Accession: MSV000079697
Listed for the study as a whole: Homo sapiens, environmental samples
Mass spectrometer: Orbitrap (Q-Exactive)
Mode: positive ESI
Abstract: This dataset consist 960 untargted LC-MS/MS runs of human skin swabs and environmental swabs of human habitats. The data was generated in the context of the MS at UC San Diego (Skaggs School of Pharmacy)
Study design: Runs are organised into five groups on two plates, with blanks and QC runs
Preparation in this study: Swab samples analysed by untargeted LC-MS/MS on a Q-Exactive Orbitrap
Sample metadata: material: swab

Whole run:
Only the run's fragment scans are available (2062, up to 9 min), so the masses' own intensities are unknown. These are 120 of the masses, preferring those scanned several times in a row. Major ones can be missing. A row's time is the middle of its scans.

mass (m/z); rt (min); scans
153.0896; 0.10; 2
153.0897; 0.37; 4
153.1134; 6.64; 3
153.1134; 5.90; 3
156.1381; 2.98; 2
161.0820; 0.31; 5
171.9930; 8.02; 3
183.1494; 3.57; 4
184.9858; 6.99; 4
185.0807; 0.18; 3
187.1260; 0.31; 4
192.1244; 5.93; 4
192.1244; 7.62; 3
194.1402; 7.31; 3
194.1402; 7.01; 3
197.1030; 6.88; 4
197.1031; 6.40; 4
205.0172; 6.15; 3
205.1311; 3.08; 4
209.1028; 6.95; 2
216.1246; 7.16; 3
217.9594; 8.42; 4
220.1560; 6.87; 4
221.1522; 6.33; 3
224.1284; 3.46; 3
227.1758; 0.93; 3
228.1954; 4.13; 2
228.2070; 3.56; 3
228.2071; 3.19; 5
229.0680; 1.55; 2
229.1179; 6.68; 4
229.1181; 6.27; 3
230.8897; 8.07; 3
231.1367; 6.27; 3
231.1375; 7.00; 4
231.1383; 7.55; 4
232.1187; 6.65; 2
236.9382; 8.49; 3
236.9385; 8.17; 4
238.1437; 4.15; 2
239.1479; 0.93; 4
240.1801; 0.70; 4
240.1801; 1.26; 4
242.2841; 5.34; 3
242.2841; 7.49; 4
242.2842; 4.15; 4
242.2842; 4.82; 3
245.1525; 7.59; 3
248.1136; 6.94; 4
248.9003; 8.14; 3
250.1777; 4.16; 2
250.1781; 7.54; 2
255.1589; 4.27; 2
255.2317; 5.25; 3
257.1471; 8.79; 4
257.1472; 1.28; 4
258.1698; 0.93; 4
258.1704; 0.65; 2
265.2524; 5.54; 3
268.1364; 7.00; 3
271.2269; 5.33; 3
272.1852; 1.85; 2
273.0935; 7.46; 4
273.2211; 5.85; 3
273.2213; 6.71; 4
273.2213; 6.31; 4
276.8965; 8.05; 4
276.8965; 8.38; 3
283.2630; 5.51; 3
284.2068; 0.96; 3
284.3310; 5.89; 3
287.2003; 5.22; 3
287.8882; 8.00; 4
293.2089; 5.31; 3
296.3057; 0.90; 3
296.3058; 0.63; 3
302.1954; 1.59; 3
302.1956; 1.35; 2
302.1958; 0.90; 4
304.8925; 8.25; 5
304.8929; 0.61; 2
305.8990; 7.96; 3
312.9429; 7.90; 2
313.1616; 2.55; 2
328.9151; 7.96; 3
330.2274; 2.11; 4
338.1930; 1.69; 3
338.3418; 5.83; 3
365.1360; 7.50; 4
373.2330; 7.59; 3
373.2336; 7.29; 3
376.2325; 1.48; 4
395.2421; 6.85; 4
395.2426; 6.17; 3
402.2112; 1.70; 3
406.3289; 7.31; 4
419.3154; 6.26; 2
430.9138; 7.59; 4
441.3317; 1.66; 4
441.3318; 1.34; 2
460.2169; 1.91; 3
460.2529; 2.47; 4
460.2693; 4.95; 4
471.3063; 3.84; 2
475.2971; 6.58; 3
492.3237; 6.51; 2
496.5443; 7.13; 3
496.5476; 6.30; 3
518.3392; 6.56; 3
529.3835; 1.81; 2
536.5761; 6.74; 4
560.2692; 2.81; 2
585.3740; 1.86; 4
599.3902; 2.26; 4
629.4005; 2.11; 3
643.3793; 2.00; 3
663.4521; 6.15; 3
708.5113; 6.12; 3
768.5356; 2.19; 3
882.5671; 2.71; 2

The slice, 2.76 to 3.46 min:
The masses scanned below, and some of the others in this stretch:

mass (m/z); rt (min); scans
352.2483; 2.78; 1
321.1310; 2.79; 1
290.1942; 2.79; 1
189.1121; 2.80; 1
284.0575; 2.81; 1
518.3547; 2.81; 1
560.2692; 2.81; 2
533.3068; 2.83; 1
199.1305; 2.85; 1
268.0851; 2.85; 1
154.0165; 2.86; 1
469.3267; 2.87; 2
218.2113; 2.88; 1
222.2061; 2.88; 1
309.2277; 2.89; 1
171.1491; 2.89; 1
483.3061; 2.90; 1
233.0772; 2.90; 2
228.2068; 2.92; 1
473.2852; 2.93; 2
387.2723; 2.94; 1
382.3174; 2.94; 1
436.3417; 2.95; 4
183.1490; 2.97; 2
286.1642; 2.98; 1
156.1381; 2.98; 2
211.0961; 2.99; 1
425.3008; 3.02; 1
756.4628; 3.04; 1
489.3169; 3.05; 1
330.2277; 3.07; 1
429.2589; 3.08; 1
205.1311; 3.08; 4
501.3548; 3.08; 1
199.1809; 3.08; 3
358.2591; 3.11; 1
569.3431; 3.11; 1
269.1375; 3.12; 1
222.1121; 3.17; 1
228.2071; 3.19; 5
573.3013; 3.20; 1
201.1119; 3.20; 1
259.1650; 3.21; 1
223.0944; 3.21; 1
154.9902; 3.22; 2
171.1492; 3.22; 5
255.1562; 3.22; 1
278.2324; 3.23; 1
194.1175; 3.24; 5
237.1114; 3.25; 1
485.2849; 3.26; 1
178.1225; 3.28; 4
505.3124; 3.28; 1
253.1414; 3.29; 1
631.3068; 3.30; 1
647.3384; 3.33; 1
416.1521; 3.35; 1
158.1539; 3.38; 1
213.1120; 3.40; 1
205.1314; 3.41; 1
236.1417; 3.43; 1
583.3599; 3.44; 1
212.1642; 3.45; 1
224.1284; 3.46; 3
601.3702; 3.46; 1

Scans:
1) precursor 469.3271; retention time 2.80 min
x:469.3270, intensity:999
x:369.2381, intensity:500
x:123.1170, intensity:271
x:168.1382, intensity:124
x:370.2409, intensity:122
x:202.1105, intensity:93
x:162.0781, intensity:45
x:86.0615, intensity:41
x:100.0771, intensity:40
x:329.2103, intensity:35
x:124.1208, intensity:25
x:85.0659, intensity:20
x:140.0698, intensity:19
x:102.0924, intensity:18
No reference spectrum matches. Formula candidates: C25H45N2O6+, score 0.15. Fragments with one fitting formula: 162.0781 C7H8N5+, 123.1170 C9H15+.

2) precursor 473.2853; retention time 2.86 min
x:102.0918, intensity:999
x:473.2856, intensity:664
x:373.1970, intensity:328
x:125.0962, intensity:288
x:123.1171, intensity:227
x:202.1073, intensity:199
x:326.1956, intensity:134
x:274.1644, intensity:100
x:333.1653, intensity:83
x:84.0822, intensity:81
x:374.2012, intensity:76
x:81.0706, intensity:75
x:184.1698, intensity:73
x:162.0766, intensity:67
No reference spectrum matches. Formula: undetermined. Fragments with one fitting formula: 162.0766 C6H12NO4+, 125.0962 C8H13O+, 123.1171 C9H15+, 102.0918 C5H12NO+, 81.0706 C6H9+.

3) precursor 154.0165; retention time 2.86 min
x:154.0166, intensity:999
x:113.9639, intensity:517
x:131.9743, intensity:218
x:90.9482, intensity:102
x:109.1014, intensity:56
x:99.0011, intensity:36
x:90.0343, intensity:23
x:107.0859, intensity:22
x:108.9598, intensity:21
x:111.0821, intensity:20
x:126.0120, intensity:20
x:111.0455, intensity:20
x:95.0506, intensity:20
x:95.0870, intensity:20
Likely formula C6H4ClN3 ([M+H]+, ion C6H5ClN3+).

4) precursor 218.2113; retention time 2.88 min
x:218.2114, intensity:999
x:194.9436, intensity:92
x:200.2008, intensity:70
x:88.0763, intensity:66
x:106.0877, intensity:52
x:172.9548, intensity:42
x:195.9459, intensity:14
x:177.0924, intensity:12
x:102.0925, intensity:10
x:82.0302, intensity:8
Composition C12H28NO2+; not identified further.

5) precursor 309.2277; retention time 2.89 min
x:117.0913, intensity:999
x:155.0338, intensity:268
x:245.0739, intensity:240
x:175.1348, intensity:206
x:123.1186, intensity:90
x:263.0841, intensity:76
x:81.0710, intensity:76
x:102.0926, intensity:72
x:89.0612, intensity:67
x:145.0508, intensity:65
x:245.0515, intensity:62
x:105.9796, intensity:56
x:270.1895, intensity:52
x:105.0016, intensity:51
Likely formula C15H32O6 ([M+H]+, ion C15H33O6+). A better scan would help confirm this.
Peak assignments: 81.0710 C6H9+ | 117.0913 C6H13O2+ | 145.0508 C6H9O4+
Structure candidates for C15H32O6 [M+H]+, most likely first: 0.08 OCCCOCCCOCCCOCCCOCCCO | 0.04 PPG (5), CC(O)COC(C)COC(C)COC(C)COC(C)CO | 0.88 other

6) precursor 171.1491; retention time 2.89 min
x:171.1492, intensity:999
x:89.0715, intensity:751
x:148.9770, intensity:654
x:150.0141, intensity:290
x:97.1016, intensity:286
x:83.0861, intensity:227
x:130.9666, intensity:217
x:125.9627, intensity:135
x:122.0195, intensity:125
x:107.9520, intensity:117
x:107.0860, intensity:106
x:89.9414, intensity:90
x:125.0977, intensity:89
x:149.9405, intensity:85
Tentative composition C9H19N2O+.

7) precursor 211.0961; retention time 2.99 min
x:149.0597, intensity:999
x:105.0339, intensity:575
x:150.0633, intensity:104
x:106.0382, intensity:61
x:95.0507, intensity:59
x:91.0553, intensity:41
[M+H]+ of C11H14O4, probably 2-(2-Hydroxyethoxy)ethyl benzoate, O=C(OCCOCCO)c1ccccc1.
Peak assignments: 91.0553 C7H7+ | 105.0339 C7H5O+ benzoyl | 149.0597 C9H9O2+ (piece *CCOC(=O)c1ccccc1)
Structure candidates for C11H14O4 [M+H]+, most likely first: 0.74 2-(2-Hydroxyethoxy)ethyl benzoate, O=C(OCCOCCO)c1ccccc1 | 0.26 other

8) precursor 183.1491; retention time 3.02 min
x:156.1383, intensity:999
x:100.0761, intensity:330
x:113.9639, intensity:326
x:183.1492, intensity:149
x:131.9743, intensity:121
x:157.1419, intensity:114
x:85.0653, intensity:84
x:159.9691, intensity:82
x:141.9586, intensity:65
Likely formula C10H18N2O ([M+H]+, ion C10H19N2O+). A better scan would help confirm this.
Peak assignments: 85.0653 C5H9O+ | 100.0761 C5H10NO+ | 156.1383 C9H18NO+ | 183.1492 C10H19N2O+ precursor

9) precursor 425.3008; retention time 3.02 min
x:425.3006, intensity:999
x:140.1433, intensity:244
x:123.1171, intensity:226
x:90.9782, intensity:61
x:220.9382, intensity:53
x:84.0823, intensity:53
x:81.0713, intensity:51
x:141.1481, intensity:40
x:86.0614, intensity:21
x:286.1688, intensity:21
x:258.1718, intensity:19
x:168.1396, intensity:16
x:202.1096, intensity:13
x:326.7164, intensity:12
Tentative composition C23H41N2O5+. Another ion of the same compound would help confirm this.
Peak assignments: 123.1171 C9H15+ | 140.1433 C9H18N+ | 168.1396 C10H18NO+ | 258.1718 C13H24NO4+ | 425.3006 C23H41N2O5+ precursor

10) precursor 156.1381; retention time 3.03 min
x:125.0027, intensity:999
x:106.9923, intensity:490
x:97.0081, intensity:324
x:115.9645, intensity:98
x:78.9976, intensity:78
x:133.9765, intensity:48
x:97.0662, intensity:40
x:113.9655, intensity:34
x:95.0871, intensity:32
Composition C9H18NO+; not identified further. A better scan would help confirm this. Some main peaks are unassigned, so the spectrum may be mixed.

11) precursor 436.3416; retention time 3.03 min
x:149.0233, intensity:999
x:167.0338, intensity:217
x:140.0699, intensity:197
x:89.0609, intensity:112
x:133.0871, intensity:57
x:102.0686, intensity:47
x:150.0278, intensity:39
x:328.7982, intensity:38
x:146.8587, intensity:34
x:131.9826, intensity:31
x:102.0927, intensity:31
Likely formula C26H42O4 ([M+NH4]+, ion C26H46NO4+). Class: Benzene and substituted derivatives.
Peak assignments: 149.0233 C8H5O3+ | 167.0338 C8H7O4+
Structure candidates for C26H42O4 [M+NH4]+, most likely first: 0.10 Dinonyl phthalate, CCCCCCCCCOC(=O)c1ccccc1C(=O)OCCCCCCCCC | 0.03 dinonan-2-yl benzene-1,3-dicarboxylate, CCCCCCCC(C)OC(=O)c1cccc(C(=O)OC(C)CCCCCCC)c1 | 0.03 Di(2,6-dimethyl-4-heptyl) phthalate, CC(C)CC(CC(C)C)OC(=O)c1ccccc1C(=O)OC(CC(C)C)CC(C)C | 0.84 other

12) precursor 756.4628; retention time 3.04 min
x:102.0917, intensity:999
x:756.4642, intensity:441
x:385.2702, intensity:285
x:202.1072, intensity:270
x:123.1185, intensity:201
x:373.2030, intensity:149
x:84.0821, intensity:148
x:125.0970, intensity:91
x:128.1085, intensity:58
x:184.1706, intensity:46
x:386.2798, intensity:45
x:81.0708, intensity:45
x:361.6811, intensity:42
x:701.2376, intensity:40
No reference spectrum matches. Formula candidates: C38H66N3O12+, score 0.09. Fragments with one fitting formula: 125.0970 C8H13O+, 102.0917 C5H12NO+.

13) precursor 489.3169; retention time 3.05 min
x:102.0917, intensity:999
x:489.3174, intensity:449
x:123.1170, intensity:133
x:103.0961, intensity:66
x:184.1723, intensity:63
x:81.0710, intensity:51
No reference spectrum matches. Formula candidates: C24H45N2O8+, score 0.13. Fragments with one fitting formula: 123.1170 C9H15+, 102.0917 C5H12NO+.

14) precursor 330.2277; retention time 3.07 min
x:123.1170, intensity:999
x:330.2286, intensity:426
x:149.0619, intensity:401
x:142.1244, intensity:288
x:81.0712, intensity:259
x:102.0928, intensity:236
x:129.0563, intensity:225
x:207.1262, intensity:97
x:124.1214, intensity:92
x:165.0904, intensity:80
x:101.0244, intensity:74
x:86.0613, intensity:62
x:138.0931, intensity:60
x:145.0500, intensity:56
Tentative composition C17H32NO5+. A better scan would help confirm this.

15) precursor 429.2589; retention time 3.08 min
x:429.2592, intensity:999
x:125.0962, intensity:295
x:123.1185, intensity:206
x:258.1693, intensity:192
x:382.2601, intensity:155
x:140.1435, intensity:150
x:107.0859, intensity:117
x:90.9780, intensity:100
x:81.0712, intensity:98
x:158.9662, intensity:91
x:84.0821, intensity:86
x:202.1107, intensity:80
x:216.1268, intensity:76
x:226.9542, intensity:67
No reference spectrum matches. Formula: undetermined. Fragments with one fitting formula: 140.1435 C9H18N+, 125.0962 C8H13O+, 107.0859 C8H11+.

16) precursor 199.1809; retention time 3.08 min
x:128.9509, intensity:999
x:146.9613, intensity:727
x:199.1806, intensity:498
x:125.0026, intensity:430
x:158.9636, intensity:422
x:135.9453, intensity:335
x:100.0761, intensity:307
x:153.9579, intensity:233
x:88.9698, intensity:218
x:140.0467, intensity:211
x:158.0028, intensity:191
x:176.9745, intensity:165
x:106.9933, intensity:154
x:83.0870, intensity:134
Tentative composition C11H23N2O+. Another ion of the same compound would help confirm this. Some main peaks are unassigned, so the spectrum may be mixed.

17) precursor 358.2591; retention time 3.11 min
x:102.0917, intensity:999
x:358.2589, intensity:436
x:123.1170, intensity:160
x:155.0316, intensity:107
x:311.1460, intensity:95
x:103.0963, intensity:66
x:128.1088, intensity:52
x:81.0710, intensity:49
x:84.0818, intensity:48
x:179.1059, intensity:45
Tentative composition C19H36NO5+. A better scan would help confirm this.
Peak assignments: 81.0710 C6H9+ | 123.1170 C9H15+ | 358.2589 C19H36NO5+ precursor

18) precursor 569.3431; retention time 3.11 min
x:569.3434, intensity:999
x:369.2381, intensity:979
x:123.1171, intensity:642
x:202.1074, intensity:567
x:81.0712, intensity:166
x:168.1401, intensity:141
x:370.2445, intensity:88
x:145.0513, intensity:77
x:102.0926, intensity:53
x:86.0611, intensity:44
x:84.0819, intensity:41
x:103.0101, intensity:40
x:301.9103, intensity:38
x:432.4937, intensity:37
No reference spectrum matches. Formula candidates: C29H49N2O9+, score 0.23. Fragments with one fitting formula: 145.0513 C7H5N4+, 123.1171 C9H15+.

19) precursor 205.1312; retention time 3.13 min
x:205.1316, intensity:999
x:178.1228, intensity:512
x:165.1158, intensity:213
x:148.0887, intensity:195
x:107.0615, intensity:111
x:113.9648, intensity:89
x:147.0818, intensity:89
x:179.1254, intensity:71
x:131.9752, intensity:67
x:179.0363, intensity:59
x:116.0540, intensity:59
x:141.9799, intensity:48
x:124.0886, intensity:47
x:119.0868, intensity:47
Composition C10H18N2NaO+; not identified further. A better scan would help confirm this.

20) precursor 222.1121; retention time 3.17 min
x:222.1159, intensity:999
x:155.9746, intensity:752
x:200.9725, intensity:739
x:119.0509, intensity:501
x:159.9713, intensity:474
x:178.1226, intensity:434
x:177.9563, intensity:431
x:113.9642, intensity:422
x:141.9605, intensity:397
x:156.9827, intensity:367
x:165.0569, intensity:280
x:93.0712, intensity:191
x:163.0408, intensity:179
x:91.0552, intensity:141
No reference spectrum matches. Formula: undetermined. Losses from the precursor: CO2 to 178.1226.

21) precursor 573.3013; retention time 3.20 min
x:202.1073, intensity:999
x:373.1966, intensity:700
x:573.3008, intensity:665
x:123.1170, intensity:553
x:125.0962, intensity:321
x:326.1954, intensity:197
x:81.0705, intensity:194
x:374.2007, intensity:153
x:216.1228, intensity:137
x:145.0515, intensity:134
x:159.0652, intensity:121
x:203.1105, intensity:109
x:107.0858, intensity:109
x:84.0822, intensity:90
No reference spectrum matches. Formula: undetermined. Fragments with one fitting formula: 145.0515 C7H5N4+, 125.0962 C8H13O+, 123.1170 C9H15+, 107.0858 C8H11+, 81.0705 C6H9+.

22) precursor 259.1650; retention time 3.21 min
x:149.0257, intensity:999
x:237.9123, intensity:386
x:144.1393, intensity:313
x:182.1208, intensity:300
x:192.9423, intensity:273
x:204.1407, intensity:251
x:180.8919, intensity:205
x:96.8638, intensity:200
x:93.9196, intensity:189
Tentative composition C12H23N2O4+. A better scan would help confirm this. Some main peaks are unassigned, so the spectrum may be mixed.

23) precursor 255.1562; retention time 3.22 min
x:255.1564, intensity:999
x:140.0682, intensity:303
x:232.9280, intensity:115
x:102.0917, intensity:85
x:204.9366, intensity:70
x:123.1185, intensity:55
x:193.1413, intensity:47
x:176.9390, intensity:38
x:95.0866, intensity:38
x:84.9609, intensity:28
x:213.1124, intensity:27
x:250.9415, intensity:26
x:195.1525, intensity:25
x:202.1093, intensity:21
Tentative composition C12H24NaO4+. Another ion of the same compound would help confirm this.

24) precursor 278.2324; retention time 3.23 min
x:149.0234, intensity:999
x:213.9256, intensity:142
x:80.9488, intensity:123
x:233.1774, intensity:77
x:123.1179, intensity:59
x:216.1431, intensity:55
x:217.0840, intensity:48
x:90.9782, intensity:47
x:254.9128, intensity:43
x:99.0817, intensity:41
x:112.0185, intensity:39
Composition C14H32NO4+; not identified further. Another ion of the same compound would help confirm this.

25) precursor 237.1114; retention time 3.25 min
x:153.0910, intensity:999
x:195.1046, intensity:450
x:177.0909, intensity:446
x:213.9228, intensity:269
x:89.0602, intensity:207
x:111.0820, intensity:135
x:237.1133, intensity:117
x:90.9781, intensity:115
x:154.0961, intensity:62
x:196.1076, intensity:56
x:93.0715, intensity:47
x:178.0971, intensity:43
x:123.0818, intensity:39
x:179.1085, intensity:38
Tentative composition C13H17O4+. This spectrum alone may not be enough to confirm it.
Peak assignments: 89.0602 C4H9O2+ | 153.0910 C9H13O2+ | 177.0909 C11H13O2+ | 237.1133 C13H17O4+ precursor

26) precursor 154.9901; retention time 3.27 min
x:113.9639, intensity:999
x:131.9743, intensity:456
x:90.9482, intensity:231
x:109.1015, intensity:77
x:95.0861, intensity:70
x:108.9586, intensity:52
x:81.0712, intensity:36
Reads as iron adduct ion (FeC4H7N2O+).

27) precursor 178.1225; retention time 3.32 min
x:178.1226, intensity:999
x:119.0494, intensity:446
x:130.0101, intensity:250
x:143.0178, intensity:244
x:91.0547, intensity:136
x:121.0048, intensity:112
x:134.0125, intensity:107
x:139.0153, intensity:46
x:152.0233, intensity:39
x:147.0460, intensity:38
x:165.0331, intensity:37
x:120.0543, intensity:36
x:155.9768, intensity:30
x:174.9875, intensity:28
Tentative composition C11H16NO+.

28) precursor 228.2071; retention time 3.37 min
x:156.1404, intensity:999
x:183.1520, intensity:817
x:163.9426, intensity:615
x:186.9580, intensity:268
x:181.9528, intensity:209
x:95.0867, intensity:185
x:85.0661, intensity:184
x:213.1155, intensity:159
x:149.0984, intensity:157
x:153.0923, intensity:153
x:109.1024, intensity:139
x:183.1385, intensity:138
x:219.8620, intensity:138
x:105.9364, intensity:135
Tentative composition C12H26N3O+. This spectrum alone may not be enough to confirm it.

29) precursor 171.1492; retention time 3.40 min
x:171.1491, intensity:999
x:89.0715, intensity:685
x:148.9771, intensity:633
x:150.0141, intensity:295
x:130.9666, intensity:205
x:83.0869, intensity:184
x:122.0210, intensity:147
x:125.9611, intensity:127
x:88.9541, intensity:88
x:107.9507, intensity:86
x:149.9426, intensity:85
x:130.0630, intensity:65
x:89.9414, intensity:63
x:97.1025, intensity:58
Composition C9H19N2O+; not identified further. A better scan would help confirm this.

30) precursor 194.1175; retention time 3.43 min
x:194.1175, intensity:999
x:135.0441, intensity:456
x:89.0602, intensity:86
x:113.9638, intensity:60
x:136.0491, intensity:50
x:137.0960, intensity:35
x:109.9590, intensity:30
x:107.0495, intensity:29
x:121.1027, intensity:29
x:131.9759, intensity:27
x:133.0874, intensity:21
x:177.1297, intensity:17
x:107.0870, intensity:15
Composition C11H16NO2+; not identified further.
Peak assignments: 107.0495 C7H7O+ | 135.0441 C8H7O2+ | 137.0960 C9H13O+ | 194.1175 C11H16NO2+ precursor

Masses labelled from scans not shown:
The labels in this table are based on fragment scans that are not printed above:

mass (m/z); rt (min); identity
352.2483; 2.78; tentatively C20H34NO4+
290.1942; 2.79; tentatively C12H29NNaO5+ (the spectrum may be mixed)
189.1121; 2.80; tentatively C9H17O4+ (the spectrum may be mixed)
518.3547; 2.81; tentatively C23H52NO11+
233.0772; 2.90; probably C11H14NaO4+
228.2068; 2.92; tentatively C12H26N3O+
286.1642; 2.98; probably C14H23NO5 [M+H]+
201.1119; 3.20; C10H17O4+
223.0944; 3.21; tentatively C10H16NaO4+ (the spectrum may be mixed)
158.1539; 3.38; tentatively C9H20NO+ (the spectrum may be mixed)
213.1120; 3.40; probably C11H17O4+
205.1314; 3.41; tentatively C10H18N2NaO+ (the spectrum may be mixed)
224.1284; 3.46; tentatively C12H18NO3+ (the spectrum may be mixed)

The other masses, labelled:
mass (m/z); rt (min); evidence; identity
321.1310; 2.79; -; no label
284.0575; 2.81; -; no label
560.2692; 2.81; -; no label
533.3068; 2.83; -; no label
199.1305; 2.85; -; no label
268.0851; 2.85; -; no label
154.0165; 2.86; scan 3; probably C6H4ClN3 [M+H]+
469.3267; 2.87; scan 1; no label
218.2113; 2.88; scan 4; probably C12H28NO2+
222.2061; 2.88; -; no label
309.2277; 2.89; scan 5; probably C15H32O6 [M+H]+
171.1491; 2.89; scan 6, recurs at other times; tentatively C9H19N2O+ (perhaps background, or a peak's tail)
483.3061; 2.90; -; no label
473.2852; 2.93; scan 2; no label
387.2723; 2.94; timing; probably [2M+Na]+ of the molecule that gives 183.1490 (C10H18N2O)
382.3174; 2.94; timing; probably [2M+NH4]+ of the molecule that gives 183.1490 (C10H18N2O)
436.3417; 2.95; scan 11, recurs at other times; probably C26H42O4 [M+NH4]+ (perhaps background, or a peak's tail)
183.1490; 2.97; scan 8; probably C10H18N2O [M+H]+
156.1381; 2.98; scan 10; probably C9H18NO+ (the spectrum may be mixed)
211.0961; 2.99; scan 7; likely 2-(2-Hydroxyethoxy)ethyl benzoate, C11H14O4 [M+H]+, usually a lab contaminant
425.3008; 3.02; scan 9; tentatively C23H41N2O5+
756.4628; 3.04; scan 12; no label
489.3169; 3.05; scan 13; no label
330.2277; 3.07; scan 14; tentatively C17H32NO5+
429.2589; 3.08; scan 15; no label
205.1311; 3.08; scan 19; probably C10H18N2NaO+
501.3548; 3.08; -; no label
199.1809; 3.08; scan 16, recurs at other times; tentatively C11H23N2O+ (the spectrum may be mixed) (perhaps background, or a peak's tail)
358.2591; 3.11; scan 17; tentatively C19H36NO5+
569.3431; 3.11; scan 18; no label
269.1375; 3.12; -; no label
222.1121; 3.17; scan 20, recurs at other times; no label (perhaps background, or a peak's tail)
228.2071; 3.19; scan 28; tentatively C12H26N3O+
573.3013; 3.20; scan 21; no label
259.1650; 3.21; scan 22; tentatively C12H23N2O4+ (the spectrum may be mixed)
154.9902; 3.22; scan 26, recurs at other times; probably an iron adduct ion (perhaps background, or a peak's tail)
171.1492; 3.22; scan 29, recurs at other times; probably C9H19N2O+ (perhaps background, or a peak's tail)
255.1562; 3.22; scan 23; tentatively C12H24NaO4+
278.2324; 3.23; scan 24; probably C14H32NO4+
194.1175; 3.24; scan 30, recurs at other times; C11H16NO2+ (perhaps background, or a peak's tail)
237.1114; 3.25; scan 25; tentatively C13H17O4+
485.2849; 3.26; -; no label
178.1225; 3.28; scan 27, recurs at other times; tentatively C11H16NO+ (perhaps background, or a peak's tail)
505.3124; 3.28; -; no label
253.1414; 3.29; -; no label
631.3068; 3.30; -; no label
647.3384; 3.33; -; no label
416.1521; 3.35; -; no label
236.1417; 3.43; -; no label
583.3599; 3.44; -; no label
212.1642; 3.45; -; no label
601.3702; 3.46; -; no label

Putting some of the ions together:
- At 2.97 min, 3 masses probably come from one molecule, C10H18N2O: 183.1490 [M+H]+, 387.2723 [2M+Na]+ and 382.3174 [2M+NH4]+.